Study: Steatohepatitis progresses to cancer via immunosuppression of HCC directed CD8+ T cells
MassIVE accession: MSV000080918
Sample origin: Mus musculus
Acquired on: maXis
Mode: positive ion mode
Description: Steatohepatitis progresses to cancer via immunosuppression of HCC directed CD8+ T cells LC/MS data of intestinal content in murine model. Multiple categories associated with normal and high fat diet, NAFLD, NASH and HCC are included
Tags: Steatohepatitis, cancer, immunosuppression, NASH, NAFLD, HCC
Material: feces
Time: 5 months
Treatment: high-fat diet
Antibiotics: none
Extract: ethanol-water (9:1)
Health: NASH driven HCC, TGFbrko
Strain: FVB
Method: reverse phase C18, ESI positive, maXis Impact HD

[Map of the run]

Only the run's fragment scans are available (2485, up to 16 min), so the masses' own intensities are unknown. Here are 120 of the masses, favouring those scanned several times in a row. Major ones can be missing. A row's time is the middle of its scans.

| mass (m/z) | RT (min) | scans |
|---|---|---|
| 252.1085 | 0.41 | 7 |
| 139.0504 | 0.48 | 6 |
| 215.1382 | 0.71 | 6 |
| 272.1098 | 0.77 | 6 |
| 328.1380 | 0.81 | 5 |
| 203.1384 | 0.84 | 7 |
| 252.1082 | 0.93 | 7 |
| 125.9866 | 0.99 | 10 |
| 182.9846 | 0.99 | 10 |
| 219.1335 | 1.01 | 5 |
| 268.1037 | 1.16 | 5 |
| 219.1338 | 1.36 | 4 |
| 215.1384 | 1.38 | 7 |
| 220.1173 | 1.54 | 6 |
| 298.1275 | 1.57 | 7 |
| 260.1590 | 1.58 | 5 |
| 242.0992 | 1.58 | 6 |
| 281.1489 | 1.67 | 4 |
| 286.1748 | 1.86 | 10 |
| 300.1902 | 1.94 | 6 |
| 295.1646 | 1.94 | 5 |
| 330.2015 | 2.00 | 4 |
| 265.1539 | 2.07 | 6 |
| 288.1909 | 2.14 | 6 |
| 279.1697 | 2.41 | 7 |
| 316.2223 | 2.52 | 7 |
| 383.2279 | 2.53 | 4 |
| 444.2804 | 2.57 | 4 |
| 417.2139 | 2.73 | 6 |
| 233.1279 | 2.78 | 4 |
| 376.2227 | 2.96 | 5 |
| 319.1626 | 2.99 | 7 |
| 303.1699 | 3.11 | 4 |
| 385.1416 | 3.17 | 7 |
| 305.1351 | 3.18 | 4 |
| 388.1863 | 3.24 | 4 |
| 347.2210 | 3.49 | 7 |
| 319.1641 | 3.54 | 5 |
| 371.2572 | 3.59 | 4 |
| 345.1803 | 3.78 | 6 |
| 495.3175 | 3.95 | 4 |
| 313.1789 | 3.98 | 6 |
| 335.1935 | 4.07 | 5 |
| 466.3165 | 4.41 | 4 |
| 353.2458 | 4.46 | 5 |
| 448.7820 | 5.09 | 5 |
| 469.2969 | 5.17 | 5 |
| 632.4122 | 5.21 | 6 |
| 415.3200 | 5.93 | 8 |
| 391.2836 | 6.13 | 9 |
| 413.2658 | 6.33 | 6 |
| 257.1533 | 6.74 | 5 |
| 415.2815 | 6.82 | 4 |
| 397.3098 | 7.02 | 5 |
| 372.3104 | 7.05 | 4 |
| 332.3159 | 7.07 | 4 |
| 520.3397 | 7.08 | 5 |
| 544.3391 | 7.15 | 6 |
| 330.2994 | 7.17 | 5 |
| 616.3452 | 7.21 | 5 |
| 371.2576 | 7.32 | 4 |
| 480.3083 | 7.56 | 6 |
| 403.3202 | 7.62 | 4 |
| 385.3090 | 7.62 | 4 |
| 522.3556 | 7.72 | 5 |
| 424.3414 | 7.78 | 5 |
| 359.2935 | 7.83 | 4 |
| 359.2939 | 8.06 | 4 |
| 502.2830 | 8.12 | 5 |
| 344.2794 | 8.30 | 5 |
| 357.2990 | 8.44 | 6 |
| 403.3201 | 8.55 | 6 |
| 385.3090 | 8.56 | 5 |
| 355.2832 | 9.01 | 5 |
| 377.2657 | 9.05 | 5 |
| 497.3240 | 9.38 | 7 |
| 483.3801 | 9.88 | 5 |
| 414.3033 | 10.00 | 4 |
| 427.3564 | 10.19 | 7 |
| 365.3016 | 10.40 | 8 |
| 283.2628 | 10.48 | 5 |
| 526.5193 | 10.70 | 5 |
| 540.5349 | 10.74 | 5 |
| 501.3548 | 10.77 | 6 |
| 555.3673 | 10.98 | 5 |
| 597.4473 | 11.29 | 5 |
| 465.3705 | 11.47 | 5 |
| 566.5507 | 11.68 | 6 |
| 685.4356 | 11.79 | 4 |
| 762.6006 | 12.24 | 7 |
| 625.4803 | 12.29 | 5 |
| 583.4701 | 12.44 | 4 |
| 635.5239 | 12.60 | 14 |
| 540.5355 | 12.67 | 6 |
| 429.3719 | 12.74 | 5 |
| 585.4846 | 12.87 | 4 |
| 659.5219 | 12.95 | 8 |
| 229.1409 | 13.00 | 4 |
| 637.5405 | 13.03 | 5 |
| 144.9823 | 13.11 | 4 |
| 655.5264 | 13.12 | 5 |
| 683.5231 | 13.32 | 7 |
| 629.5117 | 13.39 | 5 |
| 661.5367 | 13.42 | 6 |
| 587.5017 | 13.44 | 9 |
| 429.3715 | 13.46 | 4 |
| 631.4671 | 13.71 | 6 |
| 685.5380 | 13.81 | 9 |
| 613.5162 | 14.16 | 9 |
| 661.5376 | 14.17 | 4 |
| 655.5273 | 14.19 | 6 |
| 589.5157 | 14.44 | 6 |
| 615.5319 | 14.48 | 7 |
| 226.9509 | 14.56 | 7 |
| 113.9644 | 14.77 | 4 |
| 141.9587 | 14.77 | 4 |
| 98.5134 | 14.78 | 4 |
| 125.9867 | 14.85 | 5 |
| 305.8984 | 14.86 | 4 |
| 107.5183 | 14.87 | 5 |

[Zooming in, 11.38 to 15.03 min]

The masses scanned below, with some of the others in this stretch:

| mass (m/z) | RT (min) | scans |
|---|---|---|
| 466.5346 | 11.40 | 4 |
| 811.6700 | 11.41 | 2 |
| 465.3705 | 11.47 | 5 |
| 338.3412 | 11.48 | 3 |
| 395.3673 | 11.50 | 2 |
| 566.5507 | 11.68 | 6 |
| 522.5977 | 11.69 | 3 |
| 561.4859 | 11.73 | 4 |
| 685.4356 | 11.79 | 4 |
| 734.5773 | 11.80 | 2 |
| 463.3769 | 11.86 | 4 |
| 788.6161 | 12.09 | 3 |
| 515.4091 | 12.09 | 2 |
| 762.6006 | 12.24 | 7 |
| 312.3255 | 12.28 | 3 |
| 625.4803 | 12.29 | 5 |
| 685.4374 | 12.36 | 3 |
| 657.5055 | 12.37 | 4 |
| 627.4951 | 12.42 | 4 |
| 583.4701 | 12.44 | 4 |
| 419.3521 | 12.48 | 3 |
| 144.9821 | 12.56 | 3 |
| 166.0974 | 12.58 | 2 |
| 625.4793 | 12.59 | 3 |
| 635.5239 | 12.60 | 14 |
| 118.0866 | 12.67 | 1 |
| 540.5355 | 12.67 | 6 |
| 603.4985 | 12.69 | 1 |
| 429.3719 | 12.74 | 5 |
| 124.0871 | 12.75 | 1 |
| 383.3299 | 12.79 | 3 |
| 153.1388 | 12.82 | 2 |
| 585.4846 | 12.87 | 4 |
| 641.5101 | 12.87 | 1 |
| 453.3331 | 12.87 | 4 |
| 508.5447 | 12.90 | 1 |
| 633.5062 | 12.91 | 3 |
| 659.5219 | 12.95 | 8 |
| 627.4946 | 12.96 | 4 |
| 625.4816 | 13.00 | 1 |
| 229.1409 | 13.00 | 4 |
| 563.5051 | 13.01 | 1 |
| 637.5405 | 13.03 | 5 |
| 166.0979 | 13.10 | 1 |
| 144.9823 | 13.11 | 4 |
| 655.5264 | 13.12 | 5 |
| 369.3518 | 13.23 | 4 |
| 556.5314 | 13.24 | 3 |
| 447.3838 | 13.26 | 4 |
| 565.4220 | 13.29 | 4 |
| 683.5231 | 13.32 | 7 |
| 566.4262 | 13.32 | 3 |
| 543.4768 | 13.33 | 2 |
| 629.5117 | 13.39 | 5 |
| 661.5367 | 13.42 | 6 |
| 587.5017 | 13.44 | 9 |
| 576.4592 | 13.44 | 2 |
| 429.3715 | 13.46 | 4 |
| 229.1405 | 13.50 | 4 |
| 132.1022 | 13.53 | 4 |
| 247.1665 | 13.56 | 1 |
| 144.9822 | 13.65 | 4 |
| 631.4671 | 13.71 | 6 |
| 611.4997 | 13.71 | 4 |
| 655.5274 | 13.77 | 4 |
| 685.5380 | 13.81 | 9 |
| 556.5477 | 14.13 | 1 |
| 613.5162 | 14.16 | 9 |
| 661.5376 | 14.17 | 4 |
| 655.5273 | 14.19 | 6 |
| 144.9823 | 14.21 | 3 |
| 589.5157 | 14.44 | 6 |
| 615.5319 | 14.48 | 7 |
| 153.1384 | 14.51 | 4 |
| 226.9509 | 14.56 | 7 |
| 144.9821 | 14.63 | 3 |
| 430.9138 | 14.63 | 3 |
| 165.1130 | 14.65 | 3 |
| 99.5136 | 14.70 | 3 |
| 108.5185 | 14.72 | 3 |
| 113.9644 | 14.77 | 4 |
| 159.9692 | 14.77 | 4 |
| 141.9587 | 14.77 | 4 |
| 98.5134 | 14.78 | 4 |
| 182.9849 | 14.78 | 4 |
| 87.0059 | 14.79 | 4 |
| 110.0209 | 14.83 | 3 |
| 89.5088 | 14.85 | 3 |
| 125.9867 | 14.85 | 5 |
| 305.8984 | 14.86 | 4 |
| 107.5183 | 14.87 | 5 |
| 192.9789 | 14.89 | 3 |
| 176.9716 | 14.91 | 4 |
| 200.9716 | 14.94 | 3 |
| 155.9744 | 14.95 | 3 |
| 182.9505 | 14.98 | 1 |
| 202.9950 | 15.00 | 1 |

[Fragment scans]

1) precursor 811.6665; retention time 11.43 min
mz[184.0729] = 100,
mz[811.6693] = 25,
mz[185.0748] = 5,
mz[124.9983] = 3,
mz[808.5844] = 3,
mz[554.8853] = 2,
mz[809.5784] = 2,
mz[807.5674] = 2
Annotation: Level 3: SM 42:3;O2 | C47H91N2O6P | [M+H]+. Sum composition; the individual chains are not resolved.
Peaks:
184.0729 C5H15NO4P+
811.6693 C47H92N2O6P+ (precursor)

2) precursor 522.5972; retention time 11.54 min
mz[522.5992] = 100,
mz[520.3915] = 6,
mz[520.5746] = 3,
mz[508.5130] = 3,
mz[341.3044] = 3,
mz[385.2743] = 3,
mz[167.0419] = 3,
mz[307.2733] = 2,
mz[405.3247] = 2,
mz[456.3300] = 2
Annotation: Ion formula probably C36H76N+.

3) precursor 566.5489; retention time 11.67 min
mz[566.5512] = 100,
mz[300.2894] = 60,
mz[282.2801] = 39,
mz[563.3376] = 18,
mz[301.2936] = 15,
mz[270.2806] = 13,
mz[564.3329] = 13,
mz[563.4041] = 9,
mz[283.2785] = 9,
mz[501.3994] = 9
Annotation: The ion is C36H72NO3+.
Peaks:
270.2806 C17H36NO+
282.2801 C18H36NO+
300.2894 C18H38NO2+
566.5512 C36H72NO3+ (precursor)

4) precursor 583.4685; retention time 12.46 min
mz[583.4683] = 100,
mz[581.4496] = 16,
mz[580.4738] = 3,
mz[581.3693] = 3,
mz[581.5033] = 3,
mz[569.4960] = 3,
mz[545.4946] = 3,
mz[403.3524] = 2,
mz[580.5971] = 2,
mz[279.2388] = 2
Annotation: Ion formula probably C36H64NaO4+. This ion alone may not settle the call.

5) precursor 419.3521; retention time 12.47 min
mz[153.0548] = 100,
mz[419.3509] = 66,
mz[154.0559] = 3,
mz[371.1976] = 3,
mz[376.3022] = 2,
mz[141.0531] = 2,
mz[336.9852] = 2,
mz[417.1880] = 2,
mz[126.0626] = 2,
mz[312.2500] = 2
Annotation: Ion formula probably C27H47O3+. A better scan would help confirm this.
Peaks:
153.0548 C8H9O3+
419.3509 C27H47O3+ (precursor)

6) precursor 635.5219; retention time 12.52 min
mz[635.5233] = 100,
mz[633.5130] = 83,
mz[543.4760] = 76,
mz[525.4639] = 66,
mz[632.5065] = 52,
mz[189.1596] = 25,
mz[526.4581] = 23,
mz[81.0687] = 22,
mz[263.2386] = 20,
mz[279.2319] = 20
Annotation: The ion is C39H71O6+. A better scan would help confirm this.

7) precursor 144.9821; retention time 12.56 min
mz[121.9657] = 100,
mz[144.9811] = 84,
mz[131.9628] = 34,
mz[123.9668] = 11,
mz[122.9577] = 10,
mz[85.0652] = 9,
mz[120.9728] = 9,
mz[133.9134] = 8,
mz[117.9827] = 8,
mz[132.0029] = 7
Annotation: Reads as inorganic or metal-containing ion.

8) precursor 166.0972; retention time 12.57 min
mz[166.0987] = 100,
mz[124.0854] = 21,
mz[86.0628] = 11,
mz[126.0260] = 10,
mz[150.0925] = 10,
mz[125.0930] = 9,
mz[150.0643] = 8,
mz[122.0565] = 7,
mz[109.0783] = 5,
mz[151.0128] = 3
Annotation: The ion is C8H12N3O+. A better scan would help confirm this.

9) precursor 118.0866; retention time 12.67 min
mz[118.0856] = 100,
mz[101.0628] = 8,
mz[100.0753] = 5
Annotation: The ion is C5H12NO2+. A better scan would help confirm this.

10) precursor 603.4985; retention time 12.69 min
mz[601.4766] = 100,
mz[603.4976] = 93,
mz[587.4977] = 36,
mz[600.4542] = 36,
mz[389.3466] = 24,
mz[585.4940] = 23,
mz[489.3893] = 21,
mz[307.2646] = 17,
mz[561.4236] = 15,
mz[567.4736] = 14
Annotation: Ion formula probably C38H67O5+.

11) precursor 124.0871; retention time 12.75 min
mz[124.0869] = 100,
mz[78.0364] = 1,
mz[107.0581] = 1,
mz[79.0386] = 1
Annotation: Ion formula probably C6H10N3+.

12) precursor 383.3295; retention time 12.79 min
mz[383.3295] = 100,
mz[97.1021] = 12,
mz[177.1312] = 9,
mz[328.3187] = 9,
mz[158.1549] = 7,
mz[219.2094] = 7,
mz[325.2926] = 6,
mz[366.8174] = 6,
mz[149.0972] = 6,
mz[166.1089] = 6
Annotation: Ion formula probably C27H43O+. A better scan would help confirm this.

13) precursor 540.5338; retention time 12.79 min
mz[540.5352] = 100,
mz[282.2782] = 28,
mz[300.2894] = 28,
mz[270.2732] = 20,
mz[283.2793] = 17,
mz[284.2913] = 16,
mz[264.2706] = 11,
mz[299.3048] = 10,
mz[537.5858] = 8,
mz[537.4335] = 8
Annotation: Ion formula probably C34H70NO3+.

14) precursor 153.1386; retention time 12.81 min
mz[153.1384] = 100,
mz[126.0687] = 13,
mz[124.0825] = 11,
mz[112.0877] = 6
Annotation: The ion is C9H17N2+. A better scan would help confirm this.

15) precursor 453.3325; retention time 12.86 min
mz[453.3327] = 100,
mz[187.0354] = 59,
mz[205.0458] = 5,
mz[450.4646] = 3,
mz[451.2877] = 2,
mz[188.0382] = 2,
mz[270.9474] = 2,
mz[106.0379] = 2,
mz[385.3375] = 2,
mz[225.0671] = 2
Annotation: Ion formula probably C28H46NaO3+. This ion alone may not settle the call.

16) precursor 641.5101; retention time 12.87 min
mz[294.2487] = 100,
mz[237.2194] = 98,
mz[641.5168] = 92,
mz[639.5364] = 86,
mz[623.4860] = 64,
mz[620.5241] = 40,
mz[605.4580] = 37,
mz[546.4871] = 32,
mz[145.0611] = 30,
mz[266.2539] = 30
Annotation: Fragments with one fitting formula: 145.0611 C5H9N2O3+.

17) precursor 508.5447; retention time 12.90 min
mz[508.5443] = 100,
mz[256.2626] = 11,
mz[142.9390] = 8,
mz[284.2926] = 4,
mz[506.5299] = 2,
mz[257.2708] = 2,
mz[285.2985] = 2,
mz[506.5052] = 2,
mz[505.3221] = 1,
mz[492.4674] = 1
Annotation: Ion formula probably C34H70NO+.

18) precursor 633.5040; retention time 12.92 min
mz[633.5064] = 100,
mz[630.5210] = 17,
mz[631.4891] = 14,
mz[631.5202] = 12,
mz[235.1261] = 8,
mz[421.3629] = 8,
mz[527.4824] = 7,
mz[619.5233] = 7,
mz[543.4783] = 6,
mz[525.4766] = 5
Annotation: No confident match or formula.

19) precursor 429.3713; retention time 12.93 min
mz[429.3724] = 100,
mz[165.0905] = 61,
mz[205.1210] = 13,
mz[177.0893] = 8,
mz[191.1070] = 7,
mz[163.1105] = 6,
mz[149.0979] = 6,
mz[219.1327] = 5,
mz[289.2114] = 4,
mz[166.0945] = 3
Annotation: The ion is C29H49O2+. A better scan would help confirm this.
Peaks:
165.0905 C10H13O2+
191.1070 C12H15O2+
429.3724 C29H49O2+ (precursor)

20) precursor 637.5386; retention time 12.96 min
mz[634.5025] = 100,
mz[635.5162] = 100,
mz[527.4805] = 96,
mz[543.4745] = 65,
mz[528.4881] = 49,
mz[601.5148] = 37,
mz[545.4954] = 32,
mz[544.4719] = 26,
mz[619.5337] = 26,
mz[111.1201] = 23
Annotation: Ion formula probably C39H73O6+.

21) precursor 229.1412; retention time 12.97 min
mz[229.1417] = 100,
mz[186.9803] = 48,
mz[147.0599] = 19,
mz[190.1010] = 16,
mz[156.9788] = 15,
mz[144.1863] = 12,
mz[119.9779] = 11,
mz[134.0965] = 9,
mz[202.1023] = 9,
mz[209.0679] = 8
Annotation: Fragments with one fitting formula: 134.0965 C9H12N+.

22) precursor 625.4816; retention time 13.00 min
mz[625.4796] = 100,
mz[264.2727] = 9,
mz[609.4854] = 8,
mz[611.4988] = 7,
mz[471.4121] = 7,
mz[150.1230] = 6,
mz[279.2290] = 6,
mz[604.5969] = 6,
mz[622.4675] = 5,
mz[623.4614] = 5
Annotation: Ion formula probably C38H66NaO5+. This ion alone may not settle the call.

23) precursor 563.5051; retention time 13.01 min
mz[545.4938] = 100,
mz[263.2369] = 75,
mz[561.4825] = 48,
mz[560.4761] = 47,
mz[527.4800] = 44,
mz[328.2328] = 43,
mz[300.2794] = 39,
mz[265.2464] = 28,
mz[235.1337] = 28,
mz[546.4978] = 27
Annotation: Ion formula probably C36H67O4+. A better scan would help confirm this.

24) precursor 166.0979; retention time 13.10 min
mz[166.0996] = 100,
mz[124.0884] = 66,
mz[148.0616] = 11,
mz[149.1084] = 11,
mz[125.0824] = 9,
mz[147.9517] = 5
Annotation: Neutral losses: C2H2O to 124.0884. Fragments with one fitting formula: 125.0824 C5H9N4+.

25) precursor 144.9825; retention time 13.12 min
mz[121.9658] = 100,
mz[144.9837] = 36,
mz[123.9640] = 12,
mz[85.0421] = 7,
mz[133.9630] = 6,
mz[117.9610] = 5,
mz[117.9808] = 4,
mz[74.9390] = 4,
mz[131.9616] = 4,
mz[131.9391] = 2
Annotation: Reads as inorganic or metal-containing ion.

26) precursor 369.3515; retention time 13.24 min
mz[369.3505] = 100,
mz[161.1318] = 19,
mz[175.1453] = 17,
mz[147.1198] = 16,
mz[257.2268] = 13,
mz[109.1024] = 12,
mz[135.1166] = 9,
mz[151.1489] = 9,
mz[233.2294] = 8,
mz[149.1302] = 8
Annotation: The ion is C27H45+.

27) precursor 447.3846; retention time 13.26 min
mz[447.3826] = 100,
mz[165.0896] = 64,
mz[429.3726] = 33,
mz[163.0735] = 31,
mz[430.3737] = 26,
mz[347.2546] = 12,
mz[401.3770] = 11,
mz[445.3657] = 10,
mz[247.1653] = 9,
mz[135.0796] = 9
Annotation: Ion formula probably C29H51O3+. A better scan would help confirm this.

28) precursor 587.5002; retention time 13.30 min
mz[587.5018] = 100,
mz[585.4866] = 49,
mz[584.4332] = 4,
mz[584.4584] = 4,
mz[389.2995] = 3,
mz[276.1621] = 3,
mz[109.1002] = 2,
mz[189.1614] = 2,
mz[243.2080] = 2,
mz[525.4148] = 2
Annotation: Ion formula probably C38H67O4+. A better scan would help confirm this.

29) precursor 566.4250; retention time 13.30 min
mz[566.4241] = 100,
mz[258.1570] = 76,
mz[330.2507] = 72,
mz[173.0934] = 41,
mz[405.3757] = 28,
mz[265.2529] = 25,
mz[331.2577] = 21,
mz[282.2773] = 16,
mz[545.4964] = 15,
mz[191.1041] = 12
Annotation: Unassigned.

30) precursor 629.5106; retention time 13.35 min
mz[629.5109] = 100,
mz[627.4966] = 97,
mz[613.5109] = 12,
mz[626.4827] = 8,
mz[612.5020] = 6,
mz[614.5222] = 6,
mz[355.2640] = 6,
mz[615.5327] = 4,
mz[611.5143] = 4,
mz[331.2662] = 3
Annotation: Ion formula probably C38H70NaO5+. This ion alone may not settle the call.

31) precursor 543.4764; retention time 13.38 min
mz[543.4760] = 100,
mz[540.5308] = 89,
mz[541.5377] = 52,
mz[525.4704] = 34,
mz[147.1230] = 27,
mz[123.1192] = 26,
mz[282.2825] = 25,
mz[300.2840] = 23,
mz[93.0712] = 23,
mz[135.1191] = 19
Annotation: Ion formula probably C36H63O3+. A better scan would help confirm this. Some main peaks are unassigned, so the spectrum may be mixed.

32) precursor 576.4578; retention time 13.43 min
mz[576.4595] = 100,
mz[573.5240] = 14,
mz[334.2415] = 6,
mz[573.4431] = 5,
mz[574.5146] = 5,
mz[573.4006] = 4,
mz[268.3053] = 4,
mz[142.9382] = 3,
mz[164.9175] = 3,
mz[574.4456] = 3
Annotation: Ion formula probably C33H63NNaO5+. This ion alone may not settle the call.

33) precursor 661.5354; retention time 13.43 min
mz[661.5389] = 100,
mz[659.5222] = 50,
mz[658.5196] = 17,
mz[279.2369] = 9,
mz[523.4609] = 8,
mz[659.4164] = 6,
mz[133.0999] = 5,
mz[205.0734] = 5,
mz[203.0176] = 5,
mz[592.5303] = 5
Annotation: Unknown.

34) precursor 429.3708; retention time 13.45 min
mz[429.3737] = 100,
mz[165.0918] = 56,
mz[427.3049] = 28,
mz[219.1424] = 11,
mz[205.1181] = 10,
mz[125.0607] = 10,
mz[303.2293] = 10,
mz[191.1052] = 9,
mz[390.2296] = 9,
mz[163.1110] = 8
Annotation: The ion is C29H49O2+. A better scan would help confirm this.

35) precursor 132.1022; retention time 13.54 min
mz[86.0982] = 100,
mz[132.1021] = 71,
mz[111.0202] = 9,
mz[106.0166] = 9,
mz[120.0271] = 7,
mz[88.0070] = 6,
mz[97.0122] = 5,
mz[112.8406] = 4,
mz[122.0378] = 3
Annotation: The ion is C6H14NO2+. A better scan would help confirm this.

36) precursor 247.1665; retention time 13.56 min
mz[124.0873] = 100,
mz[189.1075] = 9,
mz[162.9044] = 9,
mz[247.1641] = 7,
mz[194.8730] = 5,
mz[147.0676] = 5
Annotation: Ion formula probably C12H19N6+. A better scan would help confirm this.
Peaks:
124.0873 C6H10N3+ loss of C6H9N3
147.0676 C7H7N4+ loss of C5H12N2
247.1641 C12H19N6+ (precursor)

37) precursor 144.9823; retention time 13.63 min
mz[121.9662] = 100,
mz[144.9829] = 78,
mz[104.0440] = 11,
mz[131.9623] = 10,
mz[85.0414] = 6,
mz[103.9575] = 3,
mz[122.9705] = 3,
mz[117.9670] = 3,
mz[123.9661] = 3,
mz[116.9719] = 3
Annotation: Reads as inorganic or metal-containing ion.

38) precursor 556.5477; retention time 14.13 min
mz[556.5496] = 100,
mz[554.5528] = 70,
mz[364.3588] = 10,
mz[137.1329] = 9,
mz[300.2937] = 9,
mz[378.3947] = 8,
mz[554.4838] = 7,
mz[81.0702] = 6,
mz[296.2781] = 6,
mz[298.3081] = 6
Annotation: Fragments with one fitting formula: 137.1329 C10H17+, 81.0702 C6H9+.

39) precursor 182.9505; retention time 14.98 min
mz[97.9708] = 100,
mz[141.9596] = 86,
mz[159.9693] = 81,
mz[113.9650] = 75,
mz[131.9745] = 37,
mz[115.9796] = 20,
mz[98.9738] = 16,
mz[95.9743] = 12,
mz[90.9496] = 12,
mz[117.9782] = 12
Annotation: Reads as inorganic or metal-containing ion.

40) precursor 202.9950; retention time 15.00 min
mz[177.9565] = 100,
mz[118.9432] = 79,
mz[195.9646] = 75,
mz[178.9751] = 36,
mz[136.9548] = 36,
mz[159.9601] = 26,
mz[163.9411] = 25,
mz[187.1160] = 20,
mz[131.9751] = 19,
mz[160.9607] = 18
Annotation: Reads as inorganic or metal-containing ion.

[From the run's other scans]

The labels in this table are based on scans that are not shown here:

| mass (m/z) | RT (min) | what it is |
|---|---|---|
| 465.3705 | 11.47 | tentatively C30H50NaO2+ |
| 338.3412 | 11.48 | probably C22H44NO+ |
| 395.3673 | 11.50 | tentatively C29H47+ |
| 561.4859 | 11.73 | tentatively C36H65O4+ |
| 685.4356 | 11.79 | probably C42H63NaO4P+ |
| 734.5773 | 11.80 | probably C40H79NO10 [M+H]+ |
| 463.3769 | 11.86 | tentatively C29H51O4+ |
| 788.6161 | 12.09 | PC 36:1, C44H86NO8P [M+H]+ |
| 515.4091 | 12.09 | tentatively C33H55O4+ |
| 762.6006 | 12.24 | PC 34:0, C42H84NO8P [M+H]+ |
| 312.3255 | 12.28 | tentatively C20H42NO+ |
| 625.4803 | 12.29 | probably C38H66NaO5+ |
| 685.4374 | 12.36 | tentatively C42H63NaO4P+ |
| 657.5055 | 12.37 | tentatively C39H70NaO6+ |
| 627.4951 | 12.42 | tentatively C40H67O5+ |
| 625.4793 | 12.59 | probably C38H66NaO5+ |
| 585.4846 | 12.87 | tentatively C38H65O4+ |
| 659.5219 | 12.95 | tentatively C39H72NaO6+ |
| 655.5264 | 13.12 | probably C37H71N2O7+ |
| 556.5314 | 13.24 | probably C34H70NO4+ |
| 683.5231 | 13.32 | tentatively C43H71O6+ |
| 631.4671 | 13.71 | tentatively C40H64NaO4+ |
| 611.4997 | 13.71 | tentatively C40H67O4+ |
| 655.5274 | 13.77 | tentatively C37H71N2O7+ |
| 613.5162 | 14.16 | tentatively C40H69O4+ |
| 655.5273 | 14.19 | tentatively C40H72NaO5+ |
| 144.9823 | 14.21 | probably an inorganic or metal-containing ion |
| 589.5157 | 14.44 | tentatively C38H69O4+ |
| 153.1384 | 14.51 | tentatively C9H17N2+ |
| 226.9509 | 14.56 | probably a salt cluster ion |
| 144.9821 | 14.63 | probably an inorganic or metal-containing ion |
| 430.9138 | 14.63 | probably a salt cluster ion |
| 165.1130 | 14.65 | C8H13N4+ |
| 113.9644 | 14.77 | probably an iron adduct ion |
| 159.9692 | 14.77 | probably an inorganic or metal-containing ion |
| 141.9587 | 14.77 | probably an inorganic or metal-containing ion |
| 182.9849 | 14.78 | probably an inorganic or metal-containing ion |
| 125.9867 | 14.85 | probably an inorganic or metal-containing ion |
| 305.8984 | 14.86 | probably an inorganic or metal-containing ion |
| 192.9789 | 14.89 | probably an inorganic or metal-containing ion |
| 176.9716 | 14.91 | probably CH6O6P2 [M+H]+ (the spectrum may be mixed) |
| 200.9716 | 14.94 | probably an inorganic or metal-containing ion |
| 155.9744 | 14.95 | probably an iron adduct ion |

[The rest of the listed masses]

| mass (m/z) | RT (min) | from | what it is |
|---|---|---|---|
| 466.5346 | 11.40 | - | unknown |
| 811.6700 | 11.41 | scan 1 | SM 42:3;O2, C47H91N2O6P [M+H]+ |
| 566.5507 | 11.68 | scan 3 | C36H72NO3+ |
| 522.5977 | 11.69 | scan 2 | tentatively C36H76N+ |
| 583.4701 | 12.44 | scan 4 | tentatively C36H64NaO4+ |
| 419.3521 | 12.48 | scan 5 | tentatively C27H47O3+ |
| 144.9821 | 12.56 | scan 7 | probably an inorganic or metal-containing ion |
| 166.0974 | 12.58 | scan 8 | probably C8H12N3O+ |
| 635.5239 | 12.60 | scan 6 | probably C39H71O6+ |
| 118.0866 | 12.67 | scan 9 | probably C5H12NO2+ |
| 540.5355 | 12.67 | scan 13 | tentatively C34H70NO3+ |
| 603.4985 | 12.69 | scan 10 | tentatively C38H67O5+ |
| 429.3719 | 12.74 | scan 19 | probably C29H49O2+ |
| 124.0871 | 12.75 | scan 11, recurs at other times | tentatively C6H10N3+ (perhaps background, or a peak's tail) |
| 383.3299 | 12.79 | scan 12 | tentatively C27H43O+ |
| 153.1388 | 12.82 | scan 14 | probably C9H17N2+ |
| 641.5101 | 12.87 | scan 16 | unknown |
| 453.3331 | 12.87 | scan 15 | tentatively C28H46NaO3+ |
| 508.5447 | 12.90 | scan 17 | tentatively C34H70NO+ |
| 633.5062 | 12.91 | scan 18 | unknown |
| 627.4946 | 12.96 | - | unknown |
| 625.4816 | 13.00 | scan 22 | tentatively C38H66NaO5+ |
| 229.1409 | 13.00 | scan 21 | unknown |
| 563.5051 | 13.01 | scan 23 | tentatively C36H67O4+ |
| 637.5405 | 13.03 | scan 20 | tentatively C39H73O6+ |
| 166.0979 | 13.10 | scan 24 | unknown |
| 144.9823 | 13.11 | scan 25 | probably an inorganic or metal-containing ion |
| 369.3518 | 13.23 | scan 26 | probably C27H45+ |
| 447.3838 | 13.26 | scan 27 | tentatively C29H51O3+ |
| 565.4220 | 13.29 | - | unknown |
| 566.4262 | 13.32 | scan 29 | unknown |
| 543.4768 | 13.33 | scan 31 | tentatively C36H63O3+ (the spectrum may be mixed) |
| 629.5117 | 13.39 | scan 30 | tentatively C38H70NaO5+ |
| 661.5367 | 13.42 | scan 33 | unknown |
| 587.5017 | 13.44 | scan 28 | tentatively C38H67O4+ |
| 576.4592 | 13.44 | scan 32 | tentatively C33H63NNaO5+ |
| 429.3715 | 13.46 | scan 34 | probably C29H49O2+ |
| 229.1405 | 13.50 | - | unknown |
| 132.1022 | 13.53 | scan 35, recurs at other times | probably C6H14NO2+ (perhaps background, or a peak's tail) |
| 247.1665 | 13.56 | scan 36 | tentatively C12H19N6+ |
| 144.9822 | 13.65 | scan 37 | probably an inorganic or metal-containing ion |
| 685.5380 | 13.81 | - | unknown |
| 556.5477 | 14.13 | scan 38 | unknown |
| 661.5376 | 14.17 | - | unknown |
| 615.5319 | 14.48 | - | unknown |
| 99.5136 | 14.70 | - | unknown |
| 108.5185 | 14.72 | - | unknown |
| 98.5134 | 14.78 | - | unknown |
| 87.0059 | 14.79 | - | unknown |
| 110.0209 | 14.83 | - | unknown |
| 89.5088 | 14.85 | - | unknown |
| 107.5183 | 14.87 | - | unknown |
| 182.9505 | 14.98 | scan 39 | probably an inorganic or metal-containing ion |
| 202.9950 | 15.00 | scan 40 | probably an inorganic or metal-containing ion |